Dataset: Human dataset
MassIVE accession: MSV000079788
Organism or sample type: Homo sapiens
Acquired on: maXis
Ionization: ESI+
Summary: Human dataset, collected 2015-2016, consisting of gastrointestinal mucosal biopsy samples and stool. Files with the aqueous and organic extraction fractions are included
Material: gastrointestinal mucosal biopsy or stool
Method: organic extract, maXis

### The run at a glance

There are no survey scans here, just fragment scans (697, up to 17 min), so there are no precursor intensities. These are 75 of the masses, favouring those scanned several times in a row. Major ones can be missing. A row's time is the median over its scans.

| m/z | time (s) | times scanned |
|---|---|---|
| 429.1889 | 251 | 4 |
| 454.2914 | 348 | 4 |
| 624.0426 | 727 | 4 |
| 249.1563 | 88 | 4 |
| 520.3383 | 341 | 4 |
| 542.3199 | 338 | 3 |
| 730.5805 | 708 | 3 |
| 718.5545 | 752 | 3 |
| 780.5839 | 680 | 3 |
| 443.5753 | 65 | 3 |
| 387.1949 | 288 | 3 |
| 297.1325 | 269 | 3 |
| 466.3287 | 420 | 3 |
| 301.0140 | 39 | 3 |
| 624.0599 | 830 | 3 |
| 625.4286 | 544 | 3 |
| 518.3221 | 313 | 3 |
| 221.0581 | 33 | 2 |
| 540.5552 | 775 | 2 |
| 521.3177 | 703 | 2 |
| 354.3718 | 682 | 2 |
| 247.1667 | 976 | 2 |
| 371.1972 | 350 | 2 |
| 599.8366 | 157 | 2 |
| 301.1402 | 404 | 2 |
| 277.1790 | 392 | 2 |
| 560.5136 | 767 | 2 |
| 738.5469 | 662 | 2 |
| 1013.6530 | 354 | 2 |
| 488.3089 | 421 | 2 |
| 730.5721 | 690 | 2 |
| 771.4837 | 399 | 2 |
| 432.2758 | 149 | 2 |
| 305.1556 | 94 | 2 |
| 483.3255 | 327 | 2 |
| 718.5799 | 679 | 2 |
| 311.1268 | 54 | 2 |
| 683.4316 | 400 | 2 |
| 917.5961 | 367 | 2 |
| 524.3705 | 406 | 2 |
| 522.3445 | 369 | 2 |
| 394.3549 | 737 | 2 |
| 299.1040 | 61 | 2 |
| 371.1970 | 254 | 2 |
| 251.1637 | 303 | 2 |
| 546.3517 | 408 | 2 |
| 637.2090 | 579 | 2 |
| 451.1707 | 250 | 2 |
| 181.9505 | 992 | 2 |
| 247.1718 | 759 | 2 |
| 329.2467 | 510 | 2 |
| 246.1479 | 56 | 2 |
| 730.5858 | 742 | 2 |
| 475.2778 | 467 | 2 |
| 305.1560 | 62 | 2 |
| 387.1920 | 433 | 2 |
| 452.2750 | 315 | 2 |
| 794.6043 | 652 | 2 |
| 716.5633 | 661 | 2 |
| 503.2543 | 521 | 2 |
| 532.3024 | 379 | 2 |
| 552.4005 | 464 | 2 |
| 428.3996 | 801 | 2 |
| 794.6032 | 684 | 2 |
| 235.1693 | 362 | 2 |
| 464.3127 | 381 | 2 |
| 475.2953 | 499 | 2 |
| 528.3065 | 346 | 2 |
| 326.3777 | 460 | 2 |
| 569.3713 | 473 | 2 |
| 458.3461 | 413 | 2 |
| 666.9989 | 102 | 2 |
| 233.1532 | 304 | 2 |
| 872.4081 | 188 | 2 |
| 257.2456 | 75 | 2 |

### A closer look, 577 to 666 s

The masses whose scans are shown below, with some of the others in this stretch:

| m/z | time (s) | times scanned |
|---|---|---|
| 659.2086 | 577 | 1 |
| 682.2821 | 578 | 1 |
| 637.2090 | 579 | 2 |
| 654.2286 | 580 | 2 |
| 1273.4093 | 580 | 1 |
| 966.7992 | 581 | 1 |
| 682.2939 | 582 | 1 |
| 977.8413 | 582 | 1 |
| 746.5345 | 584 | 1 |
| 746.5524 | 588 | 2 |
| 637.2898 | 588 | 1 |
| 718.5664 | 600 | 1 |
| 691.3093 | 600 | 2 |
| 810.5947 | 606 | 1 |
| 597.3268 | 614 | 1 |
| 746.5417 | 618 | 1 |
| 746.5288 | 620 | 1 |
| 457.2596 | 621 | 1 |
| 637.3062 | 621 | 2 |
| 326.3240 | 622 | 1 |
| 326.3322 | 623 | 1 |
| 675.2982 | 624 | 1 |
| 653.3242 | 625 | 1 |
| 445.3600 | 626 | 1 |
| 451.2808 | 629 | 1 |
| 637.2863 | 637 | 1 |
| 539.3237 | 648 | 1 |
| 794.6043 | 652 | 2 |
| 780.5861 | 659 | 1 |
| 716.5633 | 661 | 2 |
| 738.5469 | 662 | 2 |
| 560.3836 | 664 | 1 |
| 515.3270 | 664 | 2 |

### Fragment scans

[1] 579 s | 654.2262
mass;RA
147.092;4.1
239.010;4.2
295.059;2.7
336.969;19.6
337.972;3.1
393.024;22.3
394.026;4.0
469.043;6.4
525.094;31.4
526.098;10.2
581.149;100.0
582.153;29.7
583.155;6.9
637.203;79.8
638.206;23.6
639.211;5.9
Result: Losses from the precursor: NH3 to 637.203. Formula candidates: C33H37FN3O8S+, score 0.09. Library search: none.

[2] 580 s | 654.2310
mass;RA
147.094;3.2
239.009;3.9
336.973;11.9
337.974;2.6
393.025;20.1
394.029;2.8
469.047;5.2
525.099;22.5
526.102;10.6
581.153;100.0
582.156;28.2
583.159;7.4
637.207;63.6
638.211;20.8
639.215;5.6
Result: Losses from the precursor: NH3 to 637.207. Formula candidates: C29H40N3O12S+, score 0.09. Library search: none.

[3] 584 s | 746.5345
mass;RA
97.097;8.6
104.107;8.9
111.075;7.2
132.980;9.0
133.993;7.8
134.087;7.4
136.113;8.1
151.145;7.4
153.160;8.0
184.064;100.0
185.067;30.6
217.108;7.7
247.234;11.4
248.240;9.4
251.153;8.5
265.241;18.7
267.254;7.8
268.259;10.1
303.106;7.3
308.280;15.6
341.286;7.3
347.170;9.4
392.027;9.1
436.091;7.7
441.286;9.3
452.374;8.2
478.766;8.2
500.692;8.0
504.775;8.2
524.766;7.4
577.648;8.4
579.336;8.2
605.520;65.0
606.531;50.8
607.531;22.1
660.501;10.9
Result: Losses from the precursor: C2H8NO4P to 605.520. Small ions: 136.113 C9H14N+, 104.107 C5H14NO+. Formula: undetermined. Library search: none.

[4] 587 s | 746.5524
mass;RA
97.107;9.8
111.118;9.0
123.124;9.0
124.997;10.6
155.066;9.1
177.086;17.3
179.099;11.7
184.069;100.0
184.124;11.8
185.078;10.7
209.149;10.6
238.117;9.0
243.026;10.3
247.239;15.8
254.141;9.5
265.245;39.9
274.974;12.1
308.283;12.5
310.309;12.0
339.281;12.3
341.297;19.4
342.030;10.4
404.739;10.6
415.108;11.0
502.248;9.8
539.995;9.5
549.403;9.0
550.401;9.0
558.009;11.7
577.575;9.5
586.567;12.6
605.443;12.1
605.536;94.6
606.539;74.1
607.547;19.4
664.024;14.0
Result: Losses from the precursor: C2H8NO4P to 605.536. Small ions: 111.118 C8H15+. Formula: undetermined. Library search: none.

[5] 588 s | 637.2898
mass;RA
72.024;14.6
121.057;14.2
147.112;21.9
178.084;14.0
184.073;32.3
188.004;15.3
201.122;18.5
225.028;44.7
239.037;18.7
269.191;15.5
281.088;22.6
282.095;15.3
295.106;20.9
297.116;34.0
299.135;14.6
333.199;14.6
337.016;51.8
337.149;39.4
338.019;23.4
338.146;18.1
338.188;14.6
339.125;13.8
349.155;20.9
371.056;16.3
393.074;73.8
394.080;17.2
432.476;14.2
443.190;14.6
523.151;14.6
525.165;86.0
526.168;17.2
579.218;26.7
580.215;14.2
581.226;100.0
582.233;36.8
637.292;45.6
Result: Small ions: 147.112 C6H15N2O2+. Formula: undetermined. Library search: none.

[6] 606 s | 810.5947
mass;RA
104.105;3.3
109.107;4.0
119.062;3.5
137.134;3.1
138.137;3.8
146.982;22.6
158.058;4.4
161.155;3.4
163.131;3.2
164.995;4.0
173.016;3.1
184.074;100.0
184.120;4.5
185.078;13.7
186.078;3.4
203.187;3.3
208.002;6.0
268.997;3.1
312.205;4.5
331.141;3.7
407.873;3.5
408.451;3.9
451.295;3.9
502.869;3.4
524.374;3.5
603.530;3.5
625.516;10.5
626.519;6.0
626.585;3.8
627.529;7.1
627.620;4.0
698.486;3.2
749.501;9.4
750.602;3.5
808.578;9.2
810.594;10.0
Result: Tentatively the lipid PC 38:4 (C46H84NO8P, [M+H]+). This scan alone may not settle the call.
Annotated peaks: 158.058 C3H13NO4P+; 184.074 C5H15NO4P+; 810.594 C46H85NO8P+ (precursor)

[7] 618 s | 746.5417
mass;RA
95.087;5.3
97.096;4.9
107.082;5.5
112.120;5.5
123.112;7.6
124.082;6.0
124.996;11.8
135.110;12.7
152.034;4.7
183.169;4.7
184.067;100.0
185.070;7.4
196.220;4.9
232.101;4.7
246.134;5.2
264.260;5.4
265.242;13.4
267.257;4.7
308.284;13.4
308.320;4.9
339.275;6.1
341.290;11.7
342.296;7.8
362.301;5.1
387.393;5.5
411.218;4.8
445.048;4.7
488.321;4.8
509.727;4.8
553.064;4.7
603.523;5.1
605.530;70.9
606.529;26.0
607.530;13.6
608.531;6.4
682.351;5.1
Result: Losses from the precursor: C2H8NO4P to 605.530. Small ions: 95.087 C7H11+. Formula: undetermined. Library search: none.

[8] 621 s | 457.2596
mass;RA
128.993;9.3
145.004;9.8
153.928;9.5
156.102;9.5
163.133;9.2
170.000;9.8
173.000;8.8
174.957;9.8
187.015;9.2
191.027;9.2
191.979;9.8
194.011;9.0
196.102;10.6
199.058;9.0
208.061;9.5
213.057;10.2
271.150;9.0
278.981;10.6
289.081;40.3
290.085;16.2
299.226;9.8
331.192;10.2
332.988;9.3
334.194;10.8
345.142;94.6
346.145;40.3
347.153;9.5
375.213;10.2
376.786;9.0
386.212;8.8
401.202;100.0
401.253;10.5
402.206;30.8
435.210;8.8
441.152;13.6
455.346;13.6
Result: Losses from the precursor: C4H8 to 401.202. Small ions: 163.133 C8H19O3+. Formula: undetermined. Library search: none.

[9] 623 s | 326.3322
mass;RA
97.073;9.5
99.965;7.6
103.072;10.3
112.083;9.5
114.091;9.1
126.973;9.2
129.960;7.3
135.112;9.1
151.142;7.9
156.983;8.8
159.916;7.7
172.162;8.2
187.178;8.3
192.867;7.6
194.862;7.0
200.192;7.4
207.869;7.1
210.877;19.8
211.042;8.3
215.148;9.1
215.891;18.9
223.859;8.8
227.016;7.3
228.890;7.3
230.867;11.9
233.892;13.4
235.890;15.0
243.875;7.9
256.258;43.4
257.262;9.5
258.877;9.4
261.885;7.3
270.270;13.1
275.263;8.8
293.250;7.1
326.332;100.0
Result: Losses from the precursor: C4H8 to 270.270. Formula: undetermined. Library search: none.

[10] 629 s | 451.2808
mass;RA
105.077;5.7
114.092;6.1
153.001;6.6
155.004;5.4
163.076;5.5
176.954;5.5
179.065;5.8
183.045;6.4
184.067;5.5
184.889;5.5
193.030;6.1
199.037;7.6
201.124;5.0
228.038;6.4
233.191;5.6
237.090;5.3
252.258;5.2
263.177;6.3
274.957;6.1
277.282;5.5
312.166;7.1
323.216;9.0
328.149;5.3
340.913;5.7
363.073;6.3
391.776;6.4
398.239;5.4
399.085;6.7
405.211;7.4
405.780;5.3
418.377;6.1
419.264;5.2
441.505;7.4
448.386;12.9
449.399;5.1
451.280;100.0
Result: Ion formula C22H44O7P+; adduct and structure open. This scan alone may not settle the call.

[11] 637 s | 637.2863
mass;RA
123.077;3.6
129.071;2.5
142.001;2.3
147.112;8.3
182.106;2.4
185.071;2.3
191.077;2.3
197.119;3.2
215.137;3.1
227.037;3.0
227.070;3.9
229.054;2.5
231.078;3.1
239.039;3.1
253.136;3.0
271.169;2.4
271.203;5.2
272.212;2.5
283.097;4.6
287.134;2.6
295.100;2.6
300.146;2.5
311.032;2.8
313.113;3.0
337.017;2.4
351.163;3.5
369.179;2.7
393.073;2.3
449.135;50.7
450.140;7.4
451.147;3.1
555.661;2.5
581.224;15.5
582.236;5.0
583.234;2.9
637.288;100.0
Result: Losses from the precursor: C4H8 to 581.224. Small ions: 147.112 C6H15N2O2+, 129.071 C10H9+. Formula: undetermined. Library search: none.

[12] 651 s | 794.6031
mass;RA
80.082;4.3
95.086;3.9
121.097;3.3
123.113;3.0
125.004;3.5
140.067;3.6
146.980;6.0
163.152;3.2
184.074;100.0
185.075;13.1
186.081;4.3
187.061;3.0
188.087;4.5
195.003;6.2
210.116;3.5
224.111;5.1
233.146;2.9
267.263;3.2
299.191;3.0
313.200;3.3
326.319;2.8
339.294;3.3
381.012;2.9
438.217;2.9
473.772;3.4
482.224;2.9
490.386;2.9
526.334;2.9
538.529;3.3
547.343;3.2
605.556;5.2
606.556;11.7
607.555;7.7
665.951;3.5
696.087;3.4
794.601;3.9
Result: Likely formula C46H84NO7P ([M+H]+, ion C46H85NO7P+). Class: Glycerophospholipids.
Annotated peaks: 184.074 C5H15NO4P+; 606.556 C35H77NO4P+ (C11H8O3 lost); 794.601 C46H85NO7P+ (precursor)

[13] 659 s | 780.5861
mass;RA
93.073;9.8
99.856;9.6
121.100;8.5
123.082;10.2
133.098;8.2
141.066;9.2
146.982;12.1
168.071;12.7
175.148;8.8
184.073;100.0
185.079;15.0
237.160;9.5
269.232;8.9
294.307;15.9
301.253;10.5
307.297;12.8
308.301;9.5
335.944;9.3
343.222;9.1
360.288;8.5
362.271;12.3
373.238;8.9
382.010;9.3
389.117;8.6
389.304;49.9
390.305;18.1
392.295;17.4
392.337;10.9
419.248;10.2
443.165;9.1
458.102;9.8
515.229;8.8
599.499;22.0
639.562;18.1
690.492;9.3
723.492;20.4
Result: Best ion formula, uncertain: C45H83NO7P+. Class: Glycerophospholipids.
Annotated peaks: 123.082 C8H11O+; 175.148 C13H19+; 184.073 C5H15NO4P+; 237.160 C11H26O3P+; 301.253 C21H33O+; 362.271 C22H36NO3+; 389.304 C25H41O3+

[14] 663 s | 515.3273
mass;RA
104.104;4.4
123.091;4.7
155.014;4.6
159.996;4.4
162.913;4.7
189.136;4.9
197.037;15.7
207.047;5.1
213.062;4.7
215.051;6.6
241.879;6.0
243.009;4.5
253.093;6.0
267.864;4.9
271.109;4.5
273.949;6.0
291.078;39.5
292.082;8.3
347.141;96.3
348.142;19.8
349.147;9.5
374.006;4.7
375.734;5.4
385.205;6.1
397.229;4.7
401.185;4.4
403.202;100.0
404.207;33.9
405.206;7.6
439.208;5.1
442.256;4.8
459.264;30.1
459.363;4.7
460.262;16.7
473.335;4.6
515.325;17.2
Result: Likely formula C31H47O4P ([M+H]+, ion C31H48O4P+).
Annotated peaks: 197.037 C9H10O3P+; 271.109 C13H20O4P+; 291.078 C15H16O4P+; 347.141 C19H24O4P+ (C12H24 lost); 403.202 C23H32O4P+ (C8H16 lost); 459.264 C27H40O4P+ (C4H8 lost); 515.325 C31H48O4P+ (precursor)
Possible structures for C31H47O4P [M+H]+ (probability): CC(=O)CP(=O)(Oc1ccc(C(C)(C)C)cc1C(C)(C)C)Oc1ccc(C(C)(C)C)cc1C(C)(C)C (in silico) (6%); CC(C)(C)c1cc2c(c(C(C)(C)C)c1)OP(=O)(O)Oc1c(cc(C(C)(C)C)cc1C(C)(C)C)CCC2 (6%); something else (88%)

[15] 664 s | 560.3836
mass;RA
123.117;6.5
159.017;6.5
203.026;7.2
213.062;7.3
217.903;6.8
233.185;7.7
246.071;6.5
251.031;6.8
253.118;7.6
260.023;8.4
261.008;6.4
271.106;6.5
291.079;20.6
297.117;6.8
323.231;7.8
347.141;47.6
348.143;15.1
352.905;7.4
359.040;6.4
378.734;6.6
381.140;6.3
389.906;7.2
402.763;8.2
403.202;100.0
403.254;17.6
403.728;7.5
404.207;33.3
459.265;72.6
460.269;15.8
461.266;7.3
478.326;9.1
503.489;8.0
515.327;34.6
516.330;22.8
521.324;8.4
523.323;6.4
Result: Losses from the precursor: C2H7N to 515.327. Small ions: 123.117 C9H15+. Formula: undetermined. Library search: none.

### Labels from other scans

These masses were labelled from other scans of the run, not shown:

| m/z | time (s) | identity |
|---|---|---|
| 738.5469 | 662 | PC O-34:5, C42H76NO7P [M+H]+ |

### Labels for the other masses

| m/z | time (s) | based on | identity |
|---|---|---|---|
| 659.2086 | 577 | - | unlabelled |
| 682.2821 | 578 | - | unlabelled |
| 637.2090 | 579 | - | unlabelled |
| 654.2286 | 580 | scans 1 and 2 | unlabelled |
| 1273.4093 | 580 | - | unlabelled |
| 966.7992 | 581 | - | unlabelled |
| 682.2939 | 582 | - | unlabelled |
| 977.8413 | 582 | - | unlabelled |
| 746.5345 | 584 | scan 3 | unlabelled |
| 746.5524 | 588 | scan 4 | unlabelled |
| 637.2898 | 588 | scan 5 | unlabelled |
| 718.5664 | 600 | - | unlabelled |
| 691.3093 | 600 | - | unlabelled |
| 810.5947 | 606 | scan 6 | tentatively PC 38:4, C46H84NO8P [M+H]+ |
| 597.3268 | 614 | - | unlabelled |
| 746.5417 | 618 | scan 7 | unlabelled |
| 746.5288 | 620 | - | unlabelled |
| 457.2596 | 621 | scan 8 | unlabelled |
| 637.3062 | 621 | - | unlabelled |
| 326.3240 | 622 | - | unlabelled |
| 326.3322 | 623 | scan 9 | unlabelled |
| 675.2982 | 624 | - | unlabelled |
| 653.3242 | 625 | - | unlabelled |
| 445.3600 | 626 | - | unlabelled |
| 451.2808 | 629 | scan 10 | probably C22H44O7P+ |
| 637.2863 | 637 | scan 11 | unlabelled |
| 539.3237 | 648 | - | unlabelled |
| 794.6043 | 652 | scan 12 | probably C46H84NO7P [M+H]+ |
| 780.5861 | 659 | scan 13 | tentatively C45H83NO7P+ |
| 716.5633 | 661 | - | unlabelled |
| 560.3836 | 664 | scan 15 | unlabelled |
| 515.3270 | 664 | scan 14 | probably C31H47O4P [M+H]+ |